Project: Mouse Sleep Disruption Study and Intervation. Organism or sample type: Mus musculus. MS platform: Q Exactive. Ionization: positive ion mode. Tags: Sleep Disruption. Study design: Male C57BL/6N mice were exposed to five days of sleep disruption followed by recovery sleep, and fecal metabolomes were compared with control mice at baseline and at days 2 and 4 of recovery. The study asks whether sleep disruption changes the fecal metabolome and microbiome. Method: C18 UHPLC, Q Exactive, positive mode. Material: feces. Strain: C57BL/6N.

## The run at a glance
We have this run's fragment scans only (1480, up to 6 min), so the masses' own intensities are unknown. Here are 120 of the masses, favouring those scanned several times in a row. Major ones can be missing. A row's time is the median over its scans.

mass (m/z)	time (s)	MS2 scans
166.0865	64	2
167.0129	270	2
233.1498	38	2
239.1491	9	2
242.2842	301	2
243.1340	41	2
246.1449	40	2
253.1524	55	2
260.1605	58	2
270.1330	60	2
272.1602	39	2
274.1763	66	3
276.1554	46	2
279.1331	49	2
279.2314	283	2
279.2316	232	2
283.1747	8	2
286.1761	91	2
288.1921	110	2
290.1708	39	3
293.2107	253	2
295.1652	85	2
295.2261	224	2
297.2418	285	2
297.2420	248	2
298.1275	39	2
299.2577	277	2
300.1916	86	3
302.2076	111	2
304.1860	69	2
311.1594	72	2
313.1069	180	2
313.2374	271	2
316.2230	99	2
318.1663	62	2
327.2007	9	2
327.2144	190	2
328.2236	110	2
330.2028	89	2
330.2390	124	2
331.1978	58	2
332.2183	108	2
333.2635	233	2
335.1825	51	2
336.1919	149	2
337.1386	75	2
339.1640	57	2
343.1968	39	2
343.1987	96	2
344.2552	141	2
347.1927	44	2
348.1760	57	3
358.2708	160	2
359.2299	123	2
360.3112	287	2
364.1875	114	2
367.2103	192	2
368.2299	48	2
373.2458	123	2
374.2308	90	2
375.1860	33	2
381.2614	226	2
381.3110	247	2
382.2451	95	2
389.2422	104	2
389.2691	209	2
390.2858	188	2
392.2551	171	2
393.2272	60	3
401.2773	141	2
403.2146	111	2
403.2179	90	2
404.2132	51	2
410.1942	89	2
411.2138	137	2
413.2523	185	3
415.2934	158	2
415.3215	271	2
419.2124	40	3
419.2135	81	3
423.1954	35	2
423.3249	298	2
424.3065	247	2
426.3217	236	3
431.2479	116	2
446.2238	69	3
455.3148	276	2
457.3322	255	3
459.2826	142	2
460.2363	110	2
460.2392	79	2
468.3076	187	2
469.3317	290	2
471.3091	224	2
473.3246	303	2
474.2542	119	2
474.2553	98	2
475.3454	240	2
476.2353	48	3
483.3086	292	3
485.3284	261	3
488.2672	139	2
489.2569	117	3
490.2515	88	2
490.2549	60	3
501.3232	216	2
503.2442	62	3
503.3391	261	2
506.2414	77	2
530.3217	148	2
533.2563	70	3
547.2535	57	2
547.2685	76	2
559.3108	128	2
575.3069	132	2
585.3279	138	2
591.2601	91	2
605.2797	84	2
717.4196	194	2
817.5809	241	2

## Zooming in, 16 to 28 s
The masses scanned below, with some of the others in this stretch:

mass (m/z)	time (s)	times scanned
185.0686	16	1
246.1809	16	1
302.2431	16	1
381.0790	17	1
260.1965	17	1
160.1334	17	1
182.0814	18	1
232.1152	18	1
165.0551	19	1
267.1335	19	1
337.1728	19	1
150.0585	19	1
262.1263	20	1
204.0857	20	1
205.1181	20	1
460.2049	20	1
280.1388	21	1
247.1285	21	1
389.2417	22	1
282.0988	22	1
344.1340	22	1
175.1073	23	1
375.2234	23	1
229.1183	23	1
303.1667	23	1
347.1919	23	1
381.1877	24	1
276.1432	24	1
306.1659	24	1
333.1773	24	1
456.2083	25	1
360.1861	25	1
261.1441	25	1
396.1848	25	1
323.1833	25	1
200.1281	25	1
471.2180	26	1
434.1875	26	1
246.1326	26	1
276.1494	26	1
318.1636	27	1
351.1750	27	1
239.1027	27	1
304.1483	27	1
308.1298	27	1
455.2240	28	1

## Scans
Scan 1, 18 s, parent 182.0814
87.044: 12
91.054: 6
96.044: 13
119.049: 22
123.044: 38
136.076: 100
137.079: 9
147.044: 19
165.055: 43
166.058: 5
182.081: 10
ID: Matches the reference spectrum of Tyrosine. Formula C9H11NO3, ion [M+H]+, structure NC(Cc1ccc(O)cc1)C(=O)O. Compound class: Organic acids and derivatives / Carboxylic acids and derivatives.
Peaks: 91.054: C7H7+ (C2H5NO3 lost); 119.049: C8H7O+ (CH5NO2 lost); 123.044: C7H7O2+ (C2H5NO lost); 136.076: C8H10NO+ (CH2O2 lost); 147.044: C9H7O2+ (H2O + NH3 lost); 165.055: C9H9O3+ (NH3 lost); 182.081: C9H12NO3+ (precursor)

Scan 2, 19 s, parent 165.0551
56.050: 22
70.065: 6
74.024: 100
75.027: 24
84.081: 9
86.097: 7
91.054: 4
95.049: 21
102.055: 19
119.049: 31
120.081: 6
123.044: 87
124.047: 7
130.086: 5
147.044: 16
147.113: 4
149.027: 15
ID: Elutes with scan 1, and together they fit one molecule, C9H11NO3, as [M+H]+ there and [M+H-NH3]+ here. So this ion is probably C9H9O3+.

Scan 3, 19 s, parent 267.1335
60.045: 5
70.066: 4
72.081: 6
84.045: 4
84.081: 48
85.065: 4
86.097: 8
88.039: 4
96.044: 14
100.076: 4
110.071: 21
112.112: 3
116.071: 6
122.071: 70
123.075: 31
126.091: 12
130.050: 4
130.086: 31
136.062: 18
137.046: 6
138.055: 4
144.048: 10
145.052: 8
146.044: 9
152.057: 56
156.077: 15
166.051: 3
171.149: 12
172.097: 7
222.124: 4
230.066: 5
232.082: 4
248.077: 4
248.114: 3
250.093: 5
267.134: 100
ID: Fragments with one fitting formula: 130.050 C5H8NO3+, 116.071 C5H10NO2+, 88.039 C3H6NO2+, 86.097 C5H12N+, 84.081 C5H10N+, 84.045 C4H6NO+, 72.081 C4H10N+, 70.066 C4H8N+, 60.045 C2H6NO+. Often a marker: 84.081 (lysine or pipecolate immonium); isomers are possible.

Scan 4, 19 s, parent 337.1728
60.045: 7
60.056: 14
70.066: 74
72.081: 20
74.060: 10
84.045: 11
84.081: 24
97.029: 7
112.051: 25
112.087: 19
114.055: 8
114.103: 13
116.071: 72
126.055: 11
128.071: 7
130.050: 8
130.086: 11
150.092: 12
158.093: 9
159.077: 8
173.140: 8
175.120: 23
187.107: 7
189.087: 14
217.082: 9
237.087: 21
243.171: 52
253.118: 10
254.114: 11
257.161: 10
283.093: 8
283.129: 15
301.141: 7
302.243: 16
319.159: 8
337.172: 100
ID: Best ion formula, uncertain: C12H25N4O7+. This ion alone may not settle the call. (p = 0.69).
Peaks: 60.045: C2H6NO+; 70.066: C4H8N+; 72.081: C4H10N+; 74.060: C3H8NO+; 84.045: C4H6NO+; 84.081: C5H10N+; 97.029: C5H5O2+; 112.051: C4H6N3O+; 112.087: C5H10N3+; 114.103: C5H12N3+; 116.071: C5H10NO2+; 126.055: C6H8NO2+; 128.071: C6H10NO2+; 130.050: C5H8NO3+; 130.086: C6H12NO2+; 150.092: C9H12NO+; 158.093: C6H12N3O2+; 159.077: C6H11N2O3+; 173.140: C7H17N4O+; 175.120: C6H15N4O2+; 187.107: C8H15N2O3+; 189.087: C7H13N2O4+; 217.082: C8H13N2O5+; 237.087: C11H13N2O4+; 254.114: C11H16N3O4+; 257.161: C11H21N4O3+ (CH4O4 lost); 337.172: C12H25N4O7+ (precursor)

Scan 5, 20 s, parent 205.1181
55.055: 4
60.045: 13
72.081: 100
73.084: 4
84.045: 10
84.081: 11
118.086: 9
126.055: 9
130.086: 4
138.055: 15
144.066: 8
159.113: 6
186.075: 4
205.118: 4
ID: Likely formula C8H16N2O4 ([M+H]+, ion C8H17N2O4+). (p = 0.98). Likely class: Carboxylic acids and derivatives.
Peaks: 55.055: C4H7+; 60.045: C2H6NO+; 72.081: C4H10N+; 84.045: C4H6NO+; 84.081: C5H10N+; 118.086: C5H12NO2+ (C3H5NO2 lost); 126.055: C6H8NO2+; 130.086: C6H12NO2+ (C2H5NO2 lost); 138.055: C7H8NO2+; 144.066: C6H10NO3+ (C2H7NO lost); 159.113: C7H15N2O2+ (CH2O2 lost); 205.118: C8H17N2O4+ (precursor)

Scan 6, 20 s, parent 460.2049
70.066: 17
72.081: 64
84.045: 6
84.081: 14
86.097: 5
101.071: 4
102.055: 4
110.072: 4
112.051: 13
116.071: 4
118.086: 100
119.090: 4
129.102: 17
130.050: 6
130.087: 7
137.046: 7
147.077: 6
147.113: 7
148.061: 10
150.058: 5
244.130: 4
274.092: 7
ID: Fragments with one fitting formula: 130.050 C5H8NO3+, 118.086 C5H12NO2+, 84.081 C5H10N+, 84.045 C4H6NO+, 72.081 C4H10N+, 70.066 C4H8N+. Often a marker: 70.066 (proline immonium); isomers are possible.

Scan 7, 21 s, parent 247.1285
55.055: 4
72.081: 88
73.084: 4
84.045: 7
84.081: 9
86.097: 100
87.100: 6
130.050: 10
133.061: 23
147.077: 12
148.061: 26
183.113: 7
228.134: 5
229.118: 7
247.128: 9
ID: [M+H]+ of C10H18N2O5; probably Val-Glu, CC(C)C(N)C(=O)NC(CCC(=O)O)C(=O)O or a near isomer. (p = 0.71). Likely class: Carboxylic acids and derivatives.
Peaks: 55.055: C4H7+; 72.081: C4H10N+; 84.045: C4H6NO+; 84.081: C5H10N+; 86.097: C5H12N+; 130.050: C5H8NO3+; 133.061: C4H9N2O3+; 147.077: C5H11N2O3+; 148.061: C5H10NO4+ (C5H9NO lost); 183.113: C9H15N2O2+ (CH2O2 + H2O lost); 229.118: C10H17N2O4+ (H2O lost); 247.128: C10H19N2O5+ (precursor)

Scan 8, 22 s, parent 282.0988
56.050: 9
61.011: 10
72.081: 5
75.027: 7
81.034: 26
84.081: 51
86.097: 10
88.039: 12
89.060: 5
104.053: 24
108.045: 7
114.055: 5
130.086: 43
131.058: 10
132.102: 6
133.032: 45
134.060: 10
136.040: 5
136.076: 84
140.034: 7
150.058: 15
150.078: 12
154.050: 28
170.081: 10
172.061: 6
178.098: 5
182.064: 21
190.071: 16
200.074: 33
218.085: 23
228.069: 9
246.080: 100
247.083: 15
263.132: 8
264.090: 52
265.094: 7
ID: Likely formula C10H19NO6S ([M+H]+, ion C10H20NO6S+). (p = 0.85).
Ranked candidates for C10H19NO6S [M+H]+: CSCCC(NCC(=O)C(O)C(O)CO)C(=O)O 0.12; not listed 0.88
Peaks: 56.050: C3H6N+; 61.011: C2H5S+; 72.081: C4H10N+; 75.027: C3H7S+; 81.034: C5H5O+; 84.081: C5H10N+; 86.097: C5H12N+; 88.039: C3H6NO2+; 89.060: C4H9O2+; 104.053: C4H10NS+; 108.045: C6H6NO+; 114.055: C5H8NO2+; 130.086: C6H12NO2+; 132.102: C6H14NO2+; 133.032: C5H9O2S+; 134.060: C8H8NO+; 136.040: C7H6NO2+; 136.076: C8H10NO+; 140.034: C6H6NO3+; 150.058: C5H12NO2S+; 154.050: C7H8NO3+; 170.081: C8H12NO3+; 172.061: C7H10NO4+; 182.064: C9H12NOS+; 190.071: C7H12NO5+ (C3H8OS lost); 200.074: C9H14NO2S+; 218.085: C9H16NO3S+ (CH2O2 + H2O lost); 228.069: C10H14NO3S+ (3 H2O lost); 246.080: C10H16NO4S+ (2 H2O lost); 264.090: C10H18NO5S+ (H2O lost)

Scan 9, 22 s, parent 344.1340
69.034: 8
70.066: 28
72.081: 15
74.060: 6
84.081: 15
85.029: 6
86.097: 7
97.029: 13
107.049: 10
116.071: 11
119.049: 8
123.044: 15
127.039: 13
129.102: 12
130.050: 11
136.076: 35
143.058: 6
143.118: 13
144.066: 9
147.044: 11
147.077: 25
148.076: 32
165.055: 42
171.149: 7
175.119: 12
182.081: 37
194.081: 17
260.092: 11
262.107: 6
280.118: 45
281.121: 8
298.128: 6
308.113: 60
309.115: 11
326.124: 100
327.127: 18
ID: [M+H]+ of C15H21NO8; probably N-Fructosyl tyrosine, O=C(O)C(Cc1ccc(O)cc1)NCC1(O)OC(CO)C(O)C1O or a near isomer. (p = 0.88). Likely class: Carboxylic acids and derivatives.
Ranked candidates for C15H21NO8 [M+H]+: N-Fructosyl tyrosine, O=C(O)C(Cc1ccc(O)cc1)NCC1(O)OC(CO)C(O)C1O 0.27; N-(1-deoxy-fructopyranos-1-yl)-tyrosine betaine, O=C(O)C(Cc1ccc(O)cc1)NCC1(O)OCC(O)C(O)C1O 0.15; O=C(O)C(Cc1ccc(O)cc1)NCC(=O)C(O)C(O)C(O)CO 0.03; not listed 0.55
Peaks: 69.034: C4H5O+; 70.066: C4H8N+; 72.081: C4H10N+; 74.060: C3H8NO+; 84.081: C5H10N+; 85.029: C4H5O2+; 86.097: C5H12N+; 97.029: C5H5O2+; 107.049: C7H7O+; 116.071: C5H10NO2+; 119.049: C8H7O+; 123.044: C7H7O2+; 127.039: C6H7O3+; 130.050: C5H8NO3+; 136.076: C8H10NO+; 144.066: C6H10NO3+; 147.044: C9H7O2+; 148.076: C9H10NO+; 165.055: C9H9O3+; 182.081: C9H12NO3+; 194.081: C10H12NO3+; 260.092: C14H14NO4+; 262.107: C14H16NO4+; 280.118: C14H18NO5+ (CH2O2 + H2O lost); 298.128: C14H20NO6+ (CH2O2 lost); 308.113: C15H18NO6+ (2 H2O lost); 326.124: C15H20NO7+ (H2O lost)

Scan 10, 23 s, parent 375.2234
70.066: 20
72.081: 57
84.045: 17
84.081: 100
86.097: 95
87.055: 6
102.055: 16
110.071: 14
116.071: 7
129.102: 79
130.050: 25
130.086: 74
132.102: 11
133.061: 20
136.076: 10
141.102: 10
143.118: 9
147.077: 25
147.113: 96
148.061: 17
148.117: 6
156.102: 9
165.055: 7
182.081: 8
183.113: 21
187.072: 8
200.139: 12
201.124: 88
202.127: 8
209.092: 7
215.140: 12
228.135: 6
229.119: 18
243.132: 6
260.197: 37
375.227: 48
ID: Likely formula C16H30N4O6 ([M+H]+, ion C16H31N4O6+). (p = 0.90). Likely class: Polypeptides.
Ranked candidates for C16H30N4O6 [M+H]+: aspartylleucyllysine, CC(C)CC(NC(=O)C(N)CC(=O)O)C(=O)NC(CCCCN)C(=O)O 0.27; aspartylisoleucyllysine, CCC(C)C(NC(=O)C(N)CC(=O)O)C(=O)NC(CCCCN)C(=O)O 0.06; leucylaspartyllysine, CC(C)CC(N)C(=O)NC(CC(=O)O)C(=O)NC(CCCCN)C(=O)O 0.04; not listed 0.63
Peaks: 70.066: C4H8N+; 72.081: C4H10N+; 84.045: C4H6NO+; 84.081: C5H10N+; 86.097: C5H12N+; 87.055: C3H7N2O+; 102.055: C4H8NO2+; 110.071: C5H8N3+; 116.071: C5H10NO2+; 129.102: C6H13N2O+; 130.050: C5H8NO3+; 130.086: C6H12NO2+; 132.102: C6H14NO2+; 133.061: C4H9N2O3+; 136.076: C8H10NO+; 141.102: C7H13N2O+; 143.118: C7H15N2O+; 147.077: C5H11N2O3+; 147.113: C6H15N2O2+; 148.061: C5H10NO4+; 156.102: C8H14NO2+; 165.055: C9H9O3+; 182.081: C9H12NO3+; 183.113: C9H15N2O2+; 187.072: C7H11N2O4+; 200.139: C9H18N3O2+; 201.124: C9H17N2O3+; 215.140: C10H19N2O3+; 228.135: C10H18N3O3+; 229.119: C10H17N2O4+; 243.132: C6H19N4O6+; 260.197: C12H26N3O3+; 375.227: C16H31N4O6+ (precursor)

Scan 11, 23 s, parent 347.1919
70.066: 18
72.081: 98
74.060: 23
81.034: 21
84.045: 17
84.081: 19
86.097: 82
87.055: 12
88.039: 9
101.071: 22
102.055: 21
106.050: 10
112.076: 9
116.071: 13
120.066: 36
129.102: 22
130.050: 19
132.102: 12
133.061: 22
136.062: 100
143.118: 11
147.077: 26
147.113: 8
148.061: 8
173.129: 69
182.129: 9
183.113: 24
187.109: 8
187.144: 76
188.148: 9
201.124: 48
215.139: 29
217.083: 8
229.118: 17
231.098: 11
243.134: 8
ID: Likely formula C14H26N4O6 ([M+H]+, ion C14H27N4O6+). (p = 0.95).
Peaks: 70.066: C4H8N+; 72.081: C4H10N+; 74.060: C3H8NO+; 81.034: C5H5O+; 84.045: C4H6NO+; 84.081: C5H10N+; 86.097: C5H12N+; 87.055: C3H7N2O+; 88.039: C3H6NO2+; 101.071: C4H9N2O+; 102.055: C4H8NO2+; 106.050: C3H8NO3+; 112.076: C6H10NO+; 116.071: C5H10NO2+; 129.102: C6H13N2O+; 130.050: C5H8NO3+; 132.102: C6H14NO2+; 133.061: C4H9N2O3+; 143.118: C7H15N2O+; 147.077: C5H11N2O3+; 147.113: C6H15N2O2+; 148.061: C5H10NO4+; 173.129: C8H17N2O2+; 182.129: C9H16N3O+; 183.113: C9H15N2O2+; 187.109: C8H15N2O3+; 187.144: C9H19N2O2+; 201.124: C9H17N2O3+; 215.139: C10H19N2O3+; 217.083: C8H13N2O5+; 229.118: C10H17N2O4+; 231.098: C9H15N2O5+; 243.134: C11H19N2O4+

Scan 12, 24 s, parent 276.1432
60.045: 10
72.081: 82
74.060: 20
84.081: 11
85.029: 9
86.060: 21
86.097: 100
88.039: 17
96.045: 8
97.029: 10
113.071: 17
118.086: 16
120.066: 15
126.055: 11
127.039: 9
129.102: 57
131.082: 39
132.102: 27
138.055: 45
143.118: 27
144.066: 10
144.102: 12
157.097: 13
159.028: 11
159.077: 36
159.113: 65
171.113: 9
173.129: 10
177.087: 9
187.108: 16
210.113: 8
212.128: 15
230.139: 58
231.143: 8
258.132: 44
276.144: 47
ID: Best ion formula, uncertain: C12H22NO6+. A better scan would help confirm this. (p = 0.78).
Peaks: 60.045: C2H6NO+; 72.081: C4H10N+; 74.060: C3H8NO+; 84.081: C5H10N+; 85.029: C4H5O2+; 86.060: C4H8NO+; 86.097: C5H12N+; 88.039: C3H6NO2+; 96.045: C5H6NO+; 97.029: C5H5O2+; 118.086: C5H12NO2+; 126.055: C6H8NO2+; 127.039: C6H7O3+; 132.102: C6H14NO2+; 138.055: C7H8NO2+; 144.066: C6H10NO3+; 144.102: C7H14NO2+; 159.028: C6H7O5+; 210.113: C11H16NO3+; 212.128: C11H18NO3+ (CH2O2 + H2O lost); 230.139: C11H20NO4+ (CH2O2 lost); 258.132: C12H20NO5+ (H2O lost); 276.144: C12H22NO6+ (precursor)

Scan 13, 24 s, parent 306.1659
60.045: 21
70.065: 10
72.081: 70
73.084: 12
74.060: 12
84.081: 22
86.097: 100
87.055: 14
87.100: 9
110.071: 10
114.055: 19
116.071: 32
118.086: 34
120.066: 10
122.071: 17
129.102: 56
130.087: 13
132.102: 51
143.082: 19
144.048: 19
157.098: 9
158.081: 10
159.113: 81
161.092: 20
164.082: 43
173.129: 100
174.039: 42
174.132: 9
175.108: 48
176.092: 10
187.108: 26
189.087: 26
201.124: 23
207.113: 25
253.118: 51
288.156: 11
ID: Likely formula C12H23N3O6 ([M+H]+, ion C12H24N3O6+). A better scan would help confirm this. (p = 0.91).
Peaks: 60.045: C2H6NO+; 70.065: C4H8N+; 72.081: C4H10N+; 74.060: C3H8NO+; 84.081: C5H10N+; 86.097: C5H12N+; 87.055: C3H7N2O+; 110.071: C5H8N3+; 114.055: C5H8NO2+; 116.071: C5H10NO2+; 118.086: C5H12NO2+; 122.071: C6H8N3+; 129.102: C6H13N2O+; 130.087: C6H12NO2+; 132.102: C6H14NO2+; 143.082: C6H11N2O2+; 157.098: C7H13N2O2+; 158.081: C7H12NO3+; 159.113: C7H15N2O2+; 161.092: C6H13N2O3+; 164.082: C8H10N3O+; 173.129: C8H17N2O2+; 174.039: C6H8NO5+; 175.108: C7H15N2O3+; 176.092: C7H14NO4+; 187.108: C8H15N2O3+; 189.087: C7H13N2O4+; 201.124: C9H17N2O3+; 207.113: C11H15N2O2+; 253.118: C12H17N2O4+ (2 H2O + NH3 lost); 288.156: C12H22N3O5+ (H2O lost)

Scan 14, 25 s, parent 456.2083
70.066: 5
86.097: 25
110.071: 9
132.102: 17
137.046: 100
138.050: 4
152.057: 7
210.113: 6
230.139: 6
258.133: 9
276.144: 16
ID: Likely formula C18H33NO12 ([M+H]+, ion C18H34NO12+).

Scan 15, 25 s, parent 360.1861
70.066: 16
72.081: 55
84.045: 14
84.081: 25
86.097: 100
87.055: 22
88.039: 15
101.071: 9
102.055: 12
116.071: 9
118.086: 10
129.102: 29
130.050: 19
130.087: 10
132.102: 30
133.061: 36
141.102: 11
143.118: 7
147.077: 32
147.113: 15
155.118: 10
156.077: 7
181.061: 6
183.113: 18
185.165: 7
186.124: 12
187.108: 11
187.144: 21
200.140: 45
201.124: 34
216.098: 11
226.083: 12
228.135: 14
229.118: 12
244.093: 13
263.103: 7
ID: Fragments with one fitting formula: 130.050 C5H8NO3+, 118.086 C5H12NO2+, 116.071 C5H10NO2+, 102.055 C4H8NO2+, 101.071 C4H9N2O+, 88.039 C3H6NO2+, 87.055 C3H7N2O+, 86.097 C5H12N+, 84.081 C5H10N+, 84.045 C4H6NO+, 72.081 C4H10N+, 70.066 C4H8N+. Often a marker: 86.097 (leucine or isoleucine immonium), 84.081 (lysine or pipecolate immonium), 70.066 (proline immonium); isomers are possible. Formula candidates: C14H26N5O6+, score 0.19.

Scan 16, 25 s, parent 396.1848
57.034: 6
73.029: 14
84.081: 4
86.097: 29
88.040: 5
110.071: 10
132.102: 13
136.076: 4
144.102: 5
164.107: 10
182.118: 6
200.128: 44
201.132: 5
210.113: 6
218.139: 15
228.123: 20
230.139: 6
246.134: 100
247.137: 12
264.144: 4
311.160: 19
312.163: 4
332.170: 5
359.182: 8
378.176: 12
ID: Likely formula C16H29NO10 ([M+H]+, ion C16H30NO10+). (p = 0.76).
Peaks: 57.034: C3H5O+; 73.029: C3H5O2+; 84.081: C5H10N+; 86.097: C5H12N+; 88.040: C3H6NO2+; 132.102: C6H14NO2+; 136.076: C8H10NO+; 144.102: C7H14NO2+; 164.107: C10H14NO+; 182.118: C10H16NO2+; 200.128: C10H18NO3+; 210.113: C11H16NO3+; 218.139: C10H20NO4+; 228.123: C11H18NO4+; 230.139: C11H20NO4+; 246.134: C11H20NO5+; 264.144: C11H22NO6+; 332.170: C15H26NO7+ (CH2O2 + H2O lost); 378.176: C16H28NO9+ (H2O lost)

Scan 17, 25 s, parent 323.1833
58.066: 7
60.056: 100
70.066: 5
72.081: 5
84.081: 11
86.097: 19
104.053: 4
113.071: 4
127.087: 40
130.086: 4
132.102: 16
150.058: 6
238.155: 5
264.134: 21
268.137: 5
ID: Fragments with one fitting formula: 86.097 C5H12N+, 84.081 C5H10N+, 70.066 C4H8N+, 58.066 C3H8N+. Often a marker: 86.097 (leucine or isoleucine immonium); isomers are possible.

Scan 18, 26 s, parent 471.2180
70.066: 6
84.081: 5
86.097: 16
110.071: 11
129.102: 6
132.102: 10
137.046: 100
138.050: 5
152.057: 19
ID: Fragments with one fitting formula: 86.097 C5H12N+, 70.066 C4H8N+. Often a marker: 86.097 (leucine or isoleucine immonium); isomers are possible.

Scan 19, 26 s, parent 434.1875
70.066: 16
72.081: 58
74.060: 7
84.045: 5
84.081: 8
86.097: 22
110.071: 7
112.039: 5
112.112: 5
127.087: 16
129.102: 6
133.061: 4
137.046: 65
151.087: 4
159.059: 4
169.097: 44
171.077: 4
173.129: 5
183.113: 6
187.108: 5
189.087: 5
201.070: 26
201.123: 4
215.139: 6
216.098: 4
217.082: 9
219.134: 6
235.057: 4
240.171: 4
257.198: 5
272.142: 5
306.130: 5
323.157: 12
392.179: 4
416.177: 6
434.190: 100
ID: Likely formula C17H31N5O4S2 ([M+H]+, ion C17H32N5O4S2+). A better scan would help confirm this. (p = 0.81).
Peaks: 70.066: C4H8N+; 72.081: C4H10N+; 74.060: C3H8NO+; 84.045: C4H6NO+; 84.081: C5H10N+; 86.097: C5H12N+; 110.071: C5H8N3+; 112.039: C5H6NO2+; 112.112: C7H14N+; 127.087: C6H11N2O+; 129.102: C6H13N2O+; 133.061: C4H9N2O3+; 151.087: C8H11N2O+; 159.059: C6H11N2OS+; 169.097: C8H13N2O2+; 171.077: C7H11N2O3+; 173.129: C8H17N2O2+; 183.113: C9H15N2O2+; 187.108: C8H15N2O3+; 189.087: C7H13N2O4+; 201.123: C9H17N2O3+; 215.139: C10H19N2O3+; 216.098: C8H14N3O4+; 217.082: C9H17N2S2+; 219.134: C9H19N2O4+; 240.171: C12H22N3O2+; 257.198: C12H25N4O2+; 272.142: C12H22N3O2S+; 323.157: C12H27N4O2S2+; 392.179: C15H30N5O3S2+ (C2H2O lost); 416.177: C17H30N5O3S2+ (H2O lost); 434.190: C17H32N5O4S2+ (precursor)

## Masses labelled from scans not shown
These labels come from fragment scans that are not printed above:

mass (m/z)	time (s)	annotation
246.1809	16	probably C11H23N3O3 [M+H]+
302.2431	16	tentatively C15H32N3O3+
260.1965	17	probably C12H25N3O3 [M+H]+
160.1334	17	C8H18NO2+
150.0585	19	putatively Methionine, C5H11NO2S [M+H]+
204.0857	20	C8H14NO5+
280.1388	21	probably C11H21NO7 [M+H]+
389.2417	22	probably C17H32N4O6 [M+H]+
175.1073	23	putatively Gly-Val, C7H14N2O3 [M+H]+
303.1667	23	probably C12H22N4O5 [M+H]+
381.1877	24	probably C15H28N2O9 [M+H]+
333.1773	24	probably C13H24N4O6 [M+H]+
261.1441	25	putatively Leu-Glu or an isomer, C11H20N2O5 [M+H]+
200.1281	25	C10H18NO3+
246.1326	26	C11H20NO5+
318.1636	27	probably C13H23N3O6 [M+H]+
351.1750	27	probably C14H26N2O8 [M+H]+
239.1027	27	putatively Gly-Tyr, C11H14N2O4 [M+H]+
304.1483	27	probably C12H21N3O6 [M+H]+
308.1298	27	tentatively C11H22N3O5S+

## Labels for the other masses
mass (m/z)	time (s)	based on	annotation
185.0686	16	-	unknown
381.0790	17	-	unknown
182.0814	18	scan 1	putatively Tyrosine, C9H11NO3 [M+H]+
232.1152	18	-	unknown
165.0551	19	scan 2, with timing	probably [M+H-NH3]+ of the molecule that gives 182.0814 (putatively Tyrosine)
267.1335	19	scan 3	unknown
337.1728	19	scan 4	tentatively C12H25N4O7+
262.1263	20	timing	probably [M+H-H2O]+ of the molecule that gives 280.1388 (C11H21NO7)
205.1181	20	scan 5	probably C8H16N2O4 [M+H]+
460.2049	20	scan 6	unknown
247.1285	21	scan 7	likely Val-Glu or an isomer, C10H18N2O5 [M+H]+
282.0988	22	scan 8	probably C10H19NO6S [M+H]+
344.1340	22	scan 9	likely N-Fructosyl tyrosine or an isomer, C15H21NO8 [M+H]+
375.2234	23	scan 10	probably C16H30N4O6 [M+H]+
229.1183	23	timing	probably [M+H-H2O]+ of the molecule that gives 247.1285 (likely Val-Glu or an isomer)
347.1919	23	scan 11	probably C14H26N4O6 [M+H]+
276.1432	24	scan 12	tentatively C12H22NO6+
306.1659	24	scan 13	probably C12H23N3O6 [M+H]+
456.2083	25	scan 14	probably C18H33NO12 [M+H]+
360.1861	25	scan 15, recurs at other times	unknown (perhaps background, or a peak's tail)
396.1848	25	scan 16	probably C16H29NO10 [M+H]+
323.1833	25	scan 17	unknown
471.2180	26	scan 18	unknown
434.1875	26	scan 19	probably C17H31N5O4S2 [M+H]+
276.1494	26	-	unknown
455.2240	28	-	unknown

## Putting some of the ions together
- At 18 s, 2 masses probably come from one molecule, putatively Tyrosine (C9H11NO3): 182.0814 [M+H]+ and 165.0551 [M+H-NH3]+.
- At 21 s, 2 masses probably come from one molecule, C11H21NO7: 280.1388 [M+H]+ and 262.1263 [M+H-H2O]+.
- At 21 s, 2 masses probably come from one molecule, likely Val-Glu or an isomer (C10H18N2O5): 247.1285 [M+H]+ and 229.1183 [M+H-H2O]+.